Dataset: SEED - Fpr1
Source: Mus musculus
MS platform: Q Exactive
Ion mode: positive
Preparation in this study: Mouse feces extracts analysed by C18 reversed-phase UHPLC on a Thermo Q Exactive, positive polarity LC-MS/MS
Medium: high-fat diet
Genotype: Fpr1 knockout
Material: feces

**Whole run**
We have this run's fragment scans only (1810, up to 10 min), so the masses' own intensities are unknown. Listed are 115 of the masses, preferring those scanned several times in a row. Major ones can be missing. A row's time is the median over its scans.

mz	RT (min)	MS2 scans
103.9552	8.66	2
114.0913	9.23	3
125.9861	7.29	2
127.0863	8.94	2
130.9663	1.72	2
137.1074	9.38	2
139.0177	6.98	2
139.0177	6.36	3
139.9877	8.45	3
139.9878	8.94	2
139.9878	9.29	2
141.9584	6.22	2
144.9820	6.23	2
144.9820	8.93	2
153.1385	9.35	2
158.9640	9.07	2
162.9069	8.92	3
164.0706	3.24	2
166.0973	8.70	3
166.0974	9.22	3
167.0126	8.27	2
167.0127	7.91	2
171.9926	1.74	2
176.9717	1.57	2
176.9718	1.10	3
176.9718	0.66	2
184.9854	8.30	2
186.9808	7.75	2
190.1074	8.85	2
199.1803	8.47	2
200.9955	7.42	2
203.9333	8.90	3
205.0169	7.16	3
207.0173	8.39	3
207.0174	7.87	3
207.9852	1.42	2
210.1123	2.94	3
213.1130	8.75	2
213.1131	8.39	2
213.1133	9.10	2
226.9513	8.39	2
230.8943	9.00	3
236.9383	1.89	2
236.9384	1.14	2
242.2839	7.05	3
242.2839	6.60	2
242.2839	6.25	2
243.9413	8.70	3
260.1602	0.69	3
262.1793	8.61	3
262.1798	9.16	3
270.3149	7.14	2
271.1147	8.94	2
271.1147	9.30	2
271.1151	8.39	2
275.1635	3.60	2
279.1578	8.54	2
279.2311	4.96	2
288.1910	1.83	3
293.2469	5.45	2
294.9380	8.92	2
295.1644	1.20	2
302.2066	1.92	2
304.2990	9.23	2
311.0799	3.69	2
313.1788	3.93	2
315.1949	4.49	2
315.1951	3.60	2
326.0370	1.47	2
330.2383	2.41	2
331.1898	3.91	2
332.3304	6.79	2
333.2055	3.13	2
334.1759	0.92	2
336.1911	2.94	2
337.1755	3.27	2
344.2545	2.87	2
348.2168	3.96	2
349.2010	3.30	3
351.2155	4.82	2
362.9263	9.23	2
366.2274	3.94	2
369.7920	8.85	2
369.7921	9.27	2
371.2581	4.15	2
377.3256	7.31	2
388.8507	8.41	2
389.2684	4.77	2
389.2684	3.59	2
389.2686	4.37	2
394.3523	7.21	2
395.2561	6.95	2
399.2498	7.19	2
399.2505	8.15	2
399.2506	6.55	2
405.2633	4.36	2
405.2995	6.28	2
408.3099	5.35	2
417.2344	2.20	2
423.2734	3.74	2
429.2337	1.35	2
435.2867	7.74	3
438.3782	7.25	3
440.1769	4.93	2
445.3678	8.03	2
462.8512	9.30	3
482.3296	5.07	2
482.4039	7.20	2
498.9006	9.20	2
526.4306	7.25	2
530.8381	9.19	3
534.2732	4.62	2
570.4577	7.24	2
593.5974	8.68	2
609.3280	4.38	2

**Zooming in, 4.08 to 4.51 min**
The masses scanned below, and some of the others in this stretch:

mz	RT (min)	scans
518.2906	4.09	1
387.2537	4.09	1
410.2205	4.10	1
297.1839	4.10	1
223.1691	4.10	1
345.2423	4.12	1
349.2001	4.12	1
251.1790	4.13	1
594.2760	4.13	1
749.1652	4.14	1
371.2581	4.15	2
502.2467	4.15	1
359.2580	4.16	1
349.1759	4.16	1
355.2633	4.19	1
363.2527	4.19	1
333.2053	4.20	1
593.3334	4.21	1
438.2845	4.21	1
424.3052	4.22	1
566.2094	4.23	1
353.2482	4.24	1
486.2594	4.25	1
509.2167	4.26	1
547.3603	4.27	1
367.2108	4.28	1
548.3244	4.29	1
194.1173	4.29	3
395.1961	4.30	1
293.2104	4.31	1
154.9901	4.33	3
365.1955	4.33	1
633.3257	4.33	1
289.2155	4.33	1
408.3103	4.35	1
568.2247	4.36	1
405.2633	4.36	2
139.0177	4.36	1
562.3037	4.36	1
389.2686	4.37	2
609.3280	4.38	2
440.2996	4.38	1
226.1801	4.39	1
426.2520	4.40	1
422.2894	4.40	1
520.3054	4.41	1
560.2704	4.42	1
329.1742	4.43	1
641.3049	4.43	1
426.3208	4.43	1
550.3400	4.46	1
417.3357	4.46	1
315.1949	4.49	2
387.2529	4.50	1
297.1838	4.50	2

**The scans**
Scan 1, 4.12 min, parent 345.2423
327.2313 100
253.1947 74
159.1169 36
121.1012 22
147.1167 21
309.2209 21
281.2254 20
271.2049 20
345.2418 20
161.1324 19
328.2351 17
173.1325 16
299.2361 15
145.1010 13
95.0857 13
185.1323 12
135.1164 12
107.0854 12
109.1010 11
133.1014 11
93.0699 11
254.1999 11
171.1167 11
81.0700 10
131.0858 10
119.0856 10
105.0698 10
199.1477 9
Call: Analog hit: Muricholic acid | CC(CCC(=O)O)C1CCC2C3C(O)C(O)C4CC(O)CCC4(C)C3CCC12C | [M+H-2H2O]+ | delta -28.0313 | -C2H4. Ion formula C22H33O3+. The scaffold is a hypothesis.
Fragment ions: m/z 81.0700 C6H9+; m/z 93.0699 C7H9+; m/z 95.0857 C7H11+; m/z 105.0698 C8H9+; m/z 107.0854 C8H11+; m/z 109.1010 C8H13+; m/z 119.0856 C9H11+; m/z 121.1012 C9H13+; m/z 131.0858 C10H11+; m/z 133.1014 C10H13+; m/z 135.1164 C10H15+; m/z 145.1010 C11H13+; m/z 147.1167 C11H15+; m/z 159.1169 C12H15+; m/z 161.1324 C12H17+; m/z 171.1167 C13H15+; m/z 173.1325 C13H17+; m/z 185.1323 C14H17+; m/z 199.1477 C15H19+; m/z 309.2209 C22H29O+ loss of 2 H2O; m/z 327.2313 C22H31O2+ loss of H2O; m/z 345.2418 C22H33O3+ (precursor)

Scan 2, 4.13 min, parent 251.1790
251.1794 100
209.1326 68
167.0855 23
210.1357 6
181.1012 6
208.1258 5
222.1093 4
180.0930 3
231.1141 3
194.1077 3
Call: The ion is C19H23+. (p = 1.00).
Fragment ions: m/z 167.0855 C13H11+ loss of C6H12; m/z 181.1012 C14H13+ loss of C5H10; m/z 209.1326 C16H17+ loss of C3H6; m/z 251.1794 C19H23+ (precursor)

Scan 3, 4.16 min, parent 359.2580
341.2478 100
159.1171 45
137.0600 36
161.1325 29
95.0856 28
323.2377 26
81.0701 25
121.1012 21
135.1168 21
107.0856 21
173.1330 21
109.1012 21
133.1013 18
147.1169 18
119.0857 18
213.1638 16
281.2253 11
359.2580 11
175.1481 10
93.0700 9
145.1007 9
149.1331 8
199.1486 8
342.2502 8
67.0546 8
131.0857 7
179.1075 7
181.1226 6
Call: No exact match. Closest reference: ChenoDeoxyCholic acid, CC(CCC(=O)O)C1CCC2C3C(O)CC4CC(O)CCC4(C)C3CCC12C ([M+H-H2O]+ 375.2894), shifted by -16.0313 (-CH4). That gives C23H35O3+. The formula is firmer than the structure.
Fragment ions: m/z 67.0546 C5H7+; m/z 81.0701 C6H9+; m/z 93.0700 C7H9+; m/z 95.0856 C7H11+; m/z 107.0856 C8H11+; m/z 109.1012 C8H13+; m/z 119.0857 C9H11+; m/z 121.1012 C9H13+; m/z 131.0857 C10H11+; m/z 133.1013 C10H13+; m/z 135.1168 C10H15+; m/z 145.1007 C11H13+; m/z 147.1169 C11H15+; m/z 149.1331 C11H17+; m/z 159.1171 C12H15+; m/z 161.1325 C12H17+; m/z 173.1330 C13H17+; m/z 175.1481 C13H19+; m/z 179.1075 C11H15O2+; m/z 181.1226 C11H17O2+; m/z 199.1486 C15H19+; m/z 213.1638 C16H21+; m/z 323.2377 C23H31O+ loss of 2 H2O; m/z 341.2478 C23H33O2+ loss of H2O; m/z 359.2580 C23H35O3+ (precursor)

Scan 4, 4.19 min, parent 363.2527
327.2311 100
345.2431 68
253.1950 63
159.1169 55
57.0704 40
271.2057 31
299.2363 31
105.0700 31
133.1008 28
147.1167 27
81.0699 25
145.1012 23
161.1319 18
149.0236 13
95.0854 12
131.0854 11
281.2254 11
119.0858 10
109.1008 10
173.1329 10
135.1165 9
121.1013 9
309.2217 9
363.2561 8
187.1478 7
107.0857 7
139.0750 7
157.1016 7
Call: The ion is C22H35O4+. (p = 0.99). Likely class: Steroids and steroid derivatives.
Fragment ions: m/z 57.0704 C4H9+; m/z 81.0699 C6H9+; m/z 95.0854 C7H11+; m/z 105.0700 C8H9+; m/z 107.0857 C8H11+; m/z 109.1008 C8H13+; m/z 119.0858 C9H11+; m/z 121.1013 C9H13+; m/z 131.0854 C10H11+; m/z 133.1008 C10H13+; m/z 135.1165 C10H15+; m/z 139.0750 C8H11O2+; m/z 145.1012 C11H13+; m/z 147.1167 C11H15+; m/z 149.0236 C8H5O3+; m/z 157.1016 C12H13+; m/z 159.1169 C12H15+; m/z 161.1319 C12H17+; m/z 173.1329 C13H17+; m/z 187.1478 C14H19+; m/z 253.1950 C19H25+; m/z 271.2057 C19H27O+ loss of C3H8O3; m/z 281.2254 C21H29+; m/z 299.2363 C21H31O+ loss of CH2O2 + H2O; m/z 309.2217 C22H29O+ loss of 3 H2O; m/z 327.2311 C22H31O2+ loss of 2 H2O; m/z 345.2431 C22H33O3+ loss of H2O; m/z 363.2561 C22H35O4+ (precursor)

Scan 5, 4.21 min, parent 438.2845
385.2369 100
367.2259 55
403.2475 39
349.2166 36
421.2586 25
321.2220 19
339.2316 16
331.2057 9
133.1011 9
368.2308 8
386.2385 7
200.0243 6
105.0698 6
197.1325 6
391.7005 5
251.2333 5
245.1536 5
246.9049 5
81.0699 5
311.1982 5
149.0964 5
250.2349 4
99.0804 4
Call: Ion C24H40NO6+, likely [M+NH4]+ of C24H36O6; structure open. (p = 0.95).
Fragment ions: m/z 81.0699 C6H9+; m/z 99.0804 C6H11O+; m/z 105.0698 C8H9+; m/z 133.1011 C10H13+; m/z 149.0964 C10H13O+; m/z 197.1325 C15H17+; m/z 245.1536 C16H21O2+; m/z 321.2220 C23H29O+; m/z 339.2316 C23H31O2+; m/z 349.2166 C24H29O2+; m/z 367.2259 C24H31O3+; m/z 385.2369 C24H33O4+ loss of 2 H2O + NH3; m/z 403.2475 C24H35O5+ loss of H2O + NH3; m/z 421.2586 C24H37O6+ loss of NH3

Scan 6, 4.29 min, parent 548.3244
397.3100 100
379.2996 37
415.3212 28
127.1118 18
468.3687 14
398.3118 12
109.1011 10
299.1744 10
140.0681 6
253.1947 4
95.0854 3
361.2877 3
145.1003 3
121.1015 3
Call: Ion formula probably C27H50NO8S+.

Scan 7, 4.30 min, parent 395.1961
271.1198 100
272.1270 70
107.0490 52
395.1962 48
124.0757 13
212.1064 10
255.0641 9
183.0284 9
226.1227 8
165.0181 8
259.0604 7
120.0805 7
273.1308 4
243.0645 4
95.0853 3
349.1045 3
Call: Ion formula probably C23H27N2O4+. (p = 0.59).
Fragment ions: m/z 107.0490 C7H7O+; m/z 120.0805 C8H10N+; m/z 124.0757 C7H10NO+; m/z 165.0181 C8H5O4+; m/z 212.1064 C14H14NO+; m/z 226.1227 C15H16NO+; m/z 255.0641 C15H11O4+; m/z 271.1198 C16H17NO3+•; m/z 272.1270 C16H18NO3+; m/z 395.1962 C23H27N2O4+ (precursor)

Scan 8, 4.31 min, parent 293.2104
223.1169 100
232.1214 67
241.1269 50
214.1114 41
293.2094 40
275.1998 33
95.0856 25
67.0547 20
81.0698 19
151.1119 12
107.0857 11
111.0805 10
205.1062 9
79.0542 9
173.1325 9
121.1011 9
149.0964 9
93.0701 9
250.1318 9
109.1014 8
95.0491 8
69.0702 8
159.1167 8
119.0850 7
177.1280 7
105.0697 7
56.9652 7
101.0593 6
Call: The ion is C18H29O3+. Some main peaks are unassigned, so the spectrum may be mixed.

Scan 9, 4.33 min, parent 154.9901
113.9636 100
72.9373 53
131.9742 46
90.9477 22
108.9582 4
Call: Reads as inorganic or metal-containing ion. (p = 0.80)

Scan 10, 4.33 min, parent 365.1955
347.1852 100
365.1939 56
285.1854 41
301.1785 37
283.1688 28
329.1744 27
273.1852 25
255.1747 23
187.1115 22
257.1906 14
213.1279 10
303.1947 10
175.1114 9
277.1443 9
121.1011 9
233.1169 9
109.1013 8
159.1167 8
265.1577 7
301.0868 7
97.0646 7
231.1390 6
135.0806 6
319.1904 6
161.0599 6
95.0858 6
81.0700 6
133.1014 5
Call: Ion C20H29O6+, likely [M+H]+ of C20H28O6; structure open. (p = 0.95).
Fragment ions: m/z 81.0700 C6H9+; m/z 95.0858 C7H11+; m/z 97.0646 C6H9O+; m/z 109.1013 C8H13+; m/z 121.1011 C9H13+; m/z 133.1014 C10H13+; m/z 135.0806 C9H11O+; m/z 159.1167 C12H15+; m/z 161.0599 C10H9O2+; m/z 175.1114 C12H15O+; m/z 187.1115 C13H15O+; m/z 213.1279 C15H17O+; m/z 233.1169 C14H17O3+; m/z 255.1747 C18H23O+; m/z 257.1906 C18H25O+; m/z 265.1577 C19H21O+; m/z 273.1852 C18H25O2+ loss of C2H4O4; m/z 277.1443 C16H21O4+ loss of C4H8O2; m/z 283.1688 C19H23O2+; m/z 285.1854 C19H25O2+ loss of CH4O4; m/z 301.1785 C19H25O3+ loss of CH2O2 + H2O; m/z 303.1947 C19H27O3+ loss of CH2O3; m/z 319.1904 C19H27O4+ loss of CH2O2; m/z 329.1744 C20H25O4+ loss of 2 H2O; m/z 347.1852 C20H27O5+ loss of H2O; m/z 365.1939 C20H29O6+ (precursor)
Candidates for C20H28O6 [M+H]+, with the chance of each: CC(C)C1C(O)C(=O)C2=C(O)C3=C(C(=O)O)C(O)CCC3(C)CCC21C: 45%; something else: 55%

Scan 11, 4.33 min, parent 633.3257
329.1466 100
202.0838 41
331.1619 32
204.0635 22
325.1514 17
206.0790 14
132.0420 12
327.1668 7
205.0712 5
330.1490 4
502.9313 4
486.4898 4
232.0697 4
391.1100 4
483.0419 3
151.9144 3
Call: Ion C33H46N4NaO7+, likely [M+Na]+ of C33H46N4O7; structure open. This ion alone may not settle the call. (p = 0.76).
Fragment ions: m/z 132.0420 C6H7NNaO+; m/z 202.0838 C10H13NNaO2+; m/z 204.0635 C9H11NNaO3+; m/z 206.0790 C9H13NNaO3+

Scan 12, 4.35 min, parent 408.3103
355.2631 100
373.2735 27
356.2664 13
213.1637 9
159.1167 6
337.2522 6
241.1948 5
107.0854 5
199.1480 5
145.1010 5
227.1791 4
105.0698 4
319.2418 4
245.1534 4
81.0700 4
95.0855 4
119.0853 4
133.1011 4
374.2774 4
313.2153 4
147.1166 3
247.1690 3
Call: Tentatively 7alpha-hydroxy-3-oxo-5beta-cholan-24-oate, CC(CCC(=O)O)C1CCC2C3C(O)CC4CC(=O)CCC4(C)C3CCC12C or a related isomer (C24H38O4, [M+NH4]+). (p = 0.69). Likely class: Steroids and steroid derivatives.
Fragment ions: m/z 105.0698 C8H9+; m/z 107.0854 C8H11+; m/z 145.1010 C11H13+; m/z 159.1167 C12H15+; m/z 199.1480 C15H19+; m/z 213.1637 C16H21+; m/z 319.2418 C24H31+; m/z 337.2522 C24H33O+; m/z 355.2631 C24H35O2+ loss of 2 H2O + NH3; m/z 373.2735 C24H37O3+ loss of H2O + NH3

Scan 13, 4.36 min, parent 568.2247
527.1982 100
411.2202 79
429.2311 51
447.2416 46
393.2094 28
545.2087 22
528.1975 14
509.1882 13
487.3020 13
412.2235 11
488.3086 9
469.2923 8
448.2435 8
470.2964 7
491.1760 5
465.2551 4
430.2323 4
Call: Formula: undetermined. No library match.

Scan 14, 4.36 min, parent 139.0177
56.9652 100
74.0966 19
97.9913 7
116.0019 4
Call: Reads as inorganic or metal-containing ion. (p = 0.80)

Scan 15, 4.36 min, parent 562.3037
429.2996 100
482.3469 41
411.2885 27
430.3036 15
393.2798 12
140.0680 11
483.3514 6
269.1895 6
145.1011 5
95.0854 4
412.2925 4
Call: The ion is C27H48NO9S+. A better scan would help confirm this.

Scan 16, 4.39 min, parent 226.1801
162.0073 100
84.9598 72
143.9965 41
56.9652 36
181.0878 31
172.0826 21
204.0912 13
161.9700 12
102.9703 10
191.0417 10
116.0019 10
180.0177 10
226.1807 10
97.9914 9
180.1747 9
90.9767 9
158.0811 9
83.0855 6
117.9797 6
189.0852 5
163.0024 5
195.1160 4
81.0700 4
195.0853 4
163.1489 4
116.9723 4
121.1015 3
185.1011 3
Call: Ion formula probably C13H24NO2+. A better scan would help confirm this. Some main peaks are unassigned, so the spectrum may be mixed.

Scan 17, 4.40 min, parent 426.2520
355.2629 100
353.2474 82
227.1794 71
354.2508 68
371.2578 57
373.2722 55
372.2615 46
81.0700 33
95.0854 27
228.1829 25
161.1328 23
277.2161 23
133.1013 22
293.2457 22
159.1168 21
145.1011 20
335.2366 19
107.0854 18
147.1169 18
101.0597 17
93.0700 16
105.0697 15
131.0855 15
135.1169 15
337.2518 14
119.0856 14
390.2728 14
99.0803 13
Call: Small ions: 161.1328 C12H17+, 159.1168 C12H15+, 147.1169 C11H15+, 145.1011 C11H13+, 135.1169 C10H15+, 133.1013 C10H13+, 131.0855 C10H11+, 119.0856 C9H11+, 107.0854 C8H11+, 105.0697 C8H9+, 101.0597 C5H9O2+, 99.0803 C6H11O+, 95.0854 C7H11+, 93.0700 C7H9+, 81.0700 C6H9+. Formula: undetermined. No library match.

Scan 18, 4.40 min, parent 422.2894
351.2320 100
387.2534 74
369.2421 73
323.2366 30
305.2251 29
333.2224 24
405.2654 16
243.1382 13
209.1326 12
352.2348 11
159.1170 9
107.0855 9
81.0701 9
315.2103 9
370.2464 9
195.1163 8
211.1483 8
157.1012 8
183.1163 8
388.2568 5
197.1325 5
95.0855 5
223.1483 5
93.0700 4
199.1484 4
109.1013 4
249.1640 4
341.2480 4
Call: Tentatively 3a-7,12-diketo-cholanic-acid, CC(CCC(=O)O)C1CCC2C3C(=O)CC4CC(O)CCC4(C)C3CC(=O)C12C or a related isomer (C24H36O5, [M+NH4]+). (p = 0.64).
Fragment ions: m/z 81.0701 C6H9+; m/z 93.0700 C7H9+; m/z 95.0855 C7H11+; m/z 107.0855 C8H11+; m/z 109.1013 C8H13+; m/z 157.1012 C12H13+; m/z 159.1170 C12H15+; m/z 183.1163 C14H15+; m/z 195.1163 C15H15+; m/z 197.1325 C15H17+; m/z 199.1484 C15H19+; m/z 209.1326 C16H17+; m/z 211.1483 C16H19+; m/z 223.1483 C17H19+; m/z 305.2251 C23H29+; m/z 323.2366 C23H31O+; m/z 333.2224 C24H29O+; m/z 351.2320 C24H31O2+; m/z 369.2421 C24H33O3+ loss of 2 H2O + NH3; m/z 387.2534 C24H35O4+ loss of H2O + NH3
Candidates for C24H36O5 [M+NH4]+, with the chance of each: 3a-7,12-diketo-cholanic-acid, CC(CCC(=O)O)C1CCC2C3C(=O)CC4CC(O)CCC4(C)C3CC(=O)C12C: 30%; 3alpha-Hydroxy-1,7-dioxo-5beta-cholan-24-oic Acid, CC(CCC(=O)O)C1CCC2C3C(=O)CC4CC(O)CC(=O)C4(C)C3CCC12C: 5%; CC(CCC(=O)O)C1CCC2C3CC(=O)C4CC(=O)CCC4(C)C3CC(O)C12C: 3%; something else: 62%

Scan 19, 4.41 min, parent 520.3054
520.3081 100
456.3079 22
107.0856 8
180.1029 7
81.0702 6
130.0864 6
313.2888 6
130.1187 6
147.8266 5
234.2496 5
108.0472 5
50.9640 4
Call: Ion formula probably C27H47NNaO5S+. (p = 0.68).
Fragment ions: m/z 81.0702 C6H9+; m/z 107.0856 C8H11+; m/z 108.0472 C3H10NOS+; m/z 130.0864 C6H12NO2+; m/z 313.2888 C23H37+; m/z 456.3079 C26H43NNaO4+ loss of CH4OS; m/z 520.3081 C27H47NNaO5S+ (precursor)

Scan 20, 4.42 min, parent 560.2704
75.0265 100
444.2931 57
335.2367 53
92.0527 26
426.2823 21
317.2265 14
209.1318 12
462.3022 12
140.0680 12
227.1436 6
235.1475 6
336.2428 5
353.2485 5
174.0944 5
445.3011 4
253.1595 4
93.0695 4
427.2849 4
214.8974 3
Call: Ion formula probably C27H46NO7S2+. (p = 0.67).
Fragment ions: m/z 75.0265 C3H7S+; m/z 92.0527 C3H10NS+; m/z 174.0944 C8H16NOS+; m/z 209.1318 C16H17+; m/z 227.1436 C16H19O+; m/z 235.1475 C18H19+; m/z 253.1595 C18H21O+; m/z 317.2265 C24H29+; m/z 335.2367 C24H31O+; m/z 353.2485 C24H33O2+; m/z 462.3022 C27H44NO3S+ loss of H2O4S
Candidates for C27H45NO7S2 [M+H]+, with the chance of each: CSCCNC(=O)CCC(C)C1CCC2C3C(=O)CC4CC(OS(=O)(=O)O)CCC4(C)C3CC(O)C12C (in silico): 12%; something else: 88%

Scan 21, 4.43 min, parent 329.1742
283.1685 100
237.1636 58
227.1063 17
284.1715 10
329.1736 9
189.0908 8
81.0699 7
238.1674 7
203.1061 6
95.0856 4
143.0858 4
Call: The ion is C20H25O4+. (p = 1.00).
Fragment ions: m/z 81.0699 C6H9+; m/z 189.0908 C12H13O2+; m/z 203.1061 C13H15O2+; m/z 227.1063 C15H15O2+; m/z 237.1636 C18H21+ loss of C2H4O4; m/z 283.1685 C19H23O2+ loss of CH2O2; m/z 329.1736 C20H25O4+ (precursor)

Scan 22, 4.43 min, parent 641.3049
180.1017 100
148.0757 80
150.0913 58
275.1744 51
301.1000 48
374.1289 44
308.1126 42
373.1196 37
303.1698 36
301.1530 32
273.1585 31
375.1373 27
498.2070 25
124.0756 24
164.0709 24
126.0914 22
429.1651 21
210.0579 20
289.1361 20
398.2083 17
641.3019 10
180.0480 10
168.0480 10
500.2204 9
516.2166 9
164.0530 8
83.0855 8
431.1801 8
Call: Small ions: 150.0913 C9H12NO+, 126.0914 C7H12NO+, 124.0756 C7H10NO+, 83.0855 C6H11+. Formula: undetermined. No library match.

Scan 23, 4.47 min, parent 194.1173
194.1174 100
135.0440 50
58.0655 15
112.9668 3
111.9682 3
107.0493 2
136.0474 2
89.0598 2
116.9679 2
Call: Tentatively (4-carboxyphenyl)methyl-trimethylazanium, C[N+](C)(C)Cc1ccc(C(=O)O)cc1 (C11H16NO2, [M]+). (p = 0.57).
Fragment ions: m/z 58.0655 C3H8N+; m/z 107.0493 C7H7O+ loss of C4H9NO; m/z 135.0440 C8H7O2+ loss of C3H9N; m/z 194.1174 C11H16NO2+ (precursor)
Candidates for C11H16NO2 [M]+, with the chance of each: (4-carboxyphenyl)methyl-trimethylazanium, C[N+](C)(C)Cc1ccc(C(=O)O)cc1: 57%; (3-carboxyphenyl)methyl-trimethylazanium, C[N+](C)(C)Cc1cccc(C(=O)O)c1: 6%; something else: 37%

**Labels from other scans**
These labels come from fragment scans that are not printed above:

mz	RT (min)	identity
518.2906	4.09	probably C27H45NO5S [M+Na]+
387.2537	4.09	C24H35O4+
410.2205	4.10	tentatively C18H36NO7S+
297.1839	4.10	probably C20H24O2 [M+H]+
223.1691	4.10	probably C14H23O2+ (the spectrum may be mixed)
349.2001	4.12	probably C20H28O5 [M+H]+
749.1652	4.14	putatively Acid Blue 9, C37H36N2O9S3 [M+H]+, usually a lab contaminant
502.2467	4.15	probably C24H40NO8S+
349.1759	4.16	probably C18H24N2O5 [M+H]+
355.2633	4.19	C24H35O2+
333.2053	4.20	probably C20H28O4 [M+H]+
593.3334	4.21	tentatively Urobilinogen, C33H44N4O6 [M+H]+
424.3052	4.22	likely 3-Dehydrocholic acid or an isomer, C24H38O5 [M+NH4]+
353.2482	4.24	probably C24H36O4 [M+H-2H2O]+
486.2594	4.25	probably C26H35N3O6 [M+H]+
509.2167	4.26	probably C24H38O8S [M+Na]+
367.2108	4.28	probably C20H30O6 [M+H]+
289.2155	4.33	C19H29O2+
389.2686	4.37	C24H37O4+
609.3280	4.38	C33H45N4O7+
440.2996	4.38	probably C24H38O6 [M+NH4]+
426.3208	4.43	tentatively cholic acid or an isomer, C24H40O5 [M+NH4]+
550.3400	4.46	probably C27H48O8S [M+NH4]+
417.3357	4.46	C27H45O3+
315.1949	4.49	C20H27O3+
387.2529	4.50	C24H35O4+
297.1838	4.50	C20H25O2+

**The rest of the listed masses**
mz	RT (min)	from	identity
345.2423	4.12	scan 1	C22H33O3+
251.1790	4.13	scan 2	C19H23+
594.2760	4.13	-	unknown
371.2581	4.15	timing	probably [M+H-2H2O]+ of the molecule that gives 424.3052 (likely 3-Dehydrocholic acid or an isomer)
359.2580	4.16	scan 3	C23H35O3+
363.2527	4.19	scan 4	C22H35O4+
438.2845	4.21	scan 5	probably C24H36O6 [M+NH4]+
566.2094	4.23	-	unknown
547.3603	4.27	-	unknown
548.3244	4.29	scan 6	tentatively C27H50NO8S+
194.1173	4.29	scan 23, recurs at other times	tentatively (4-carboxyphenyl)methyl-trimethylazanium, C11H16NO2 [M]+, usually a lab contaminant (perhaps background, or a peak's tail)
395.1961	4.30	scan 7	tentatively C23H27N2O4+
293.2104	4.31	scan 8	probably C18H29O3+ (the spectrum may be mixed)
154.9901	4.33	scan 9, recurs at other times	probably an inorganic or metal-containing ion (perhaps background, or a peak's tail)
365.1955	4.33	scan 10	probably C20H28O6 [M+H]+
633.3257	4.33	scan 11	probably C33H46N4O7 [M+Na]+
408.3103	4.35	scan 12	tentatively 7alpha-hydroxy-3-oxo-5beta-cholan-24-oate or an isomer, C24H38O4 [M+NH4]+
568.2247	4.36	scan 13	unknown
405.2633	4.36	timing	probably [M+H]+ of the molecule that gives 422.2894 (tentatively 3a-7,12-diketo-cholanic-acid or an isomer)
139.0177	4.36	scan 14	probably an inorganic or metal-containing ion
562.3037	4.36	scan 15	probably C27H48NO9S+
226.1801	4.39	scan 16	tentatively C13H24NO2+ (the spectrum may be mixed)
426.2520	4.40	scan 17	unknown
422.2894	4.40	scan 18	tentatively 3a-7,12-diketo-cholanic-acid or an isomer, C24H36O5 [M+NH4]+
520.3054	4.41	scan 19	tentatively C27H47NNaO5S+
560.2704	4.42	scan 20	tentatively C27H46NO7S2+
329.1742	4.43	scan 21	C20H25O4+
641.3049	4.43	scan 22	unknown

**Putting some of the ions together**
- At 4.22 min, 2 masses probably come from one molecule, likely 3-Dehydrocholic acid or an isomer (C24H38O5): 424.3052 [M+NH4]+ and 371.2581 [M+H-2H2O]+.
- At 4.40 min, 2 masses probably come from one molecule, tentatively 3a-7,12-diketo-cholanic-acid or an isomer (C24H36O5): 422.2894 [M+NH4]+ and 405.2633 [M+H]+.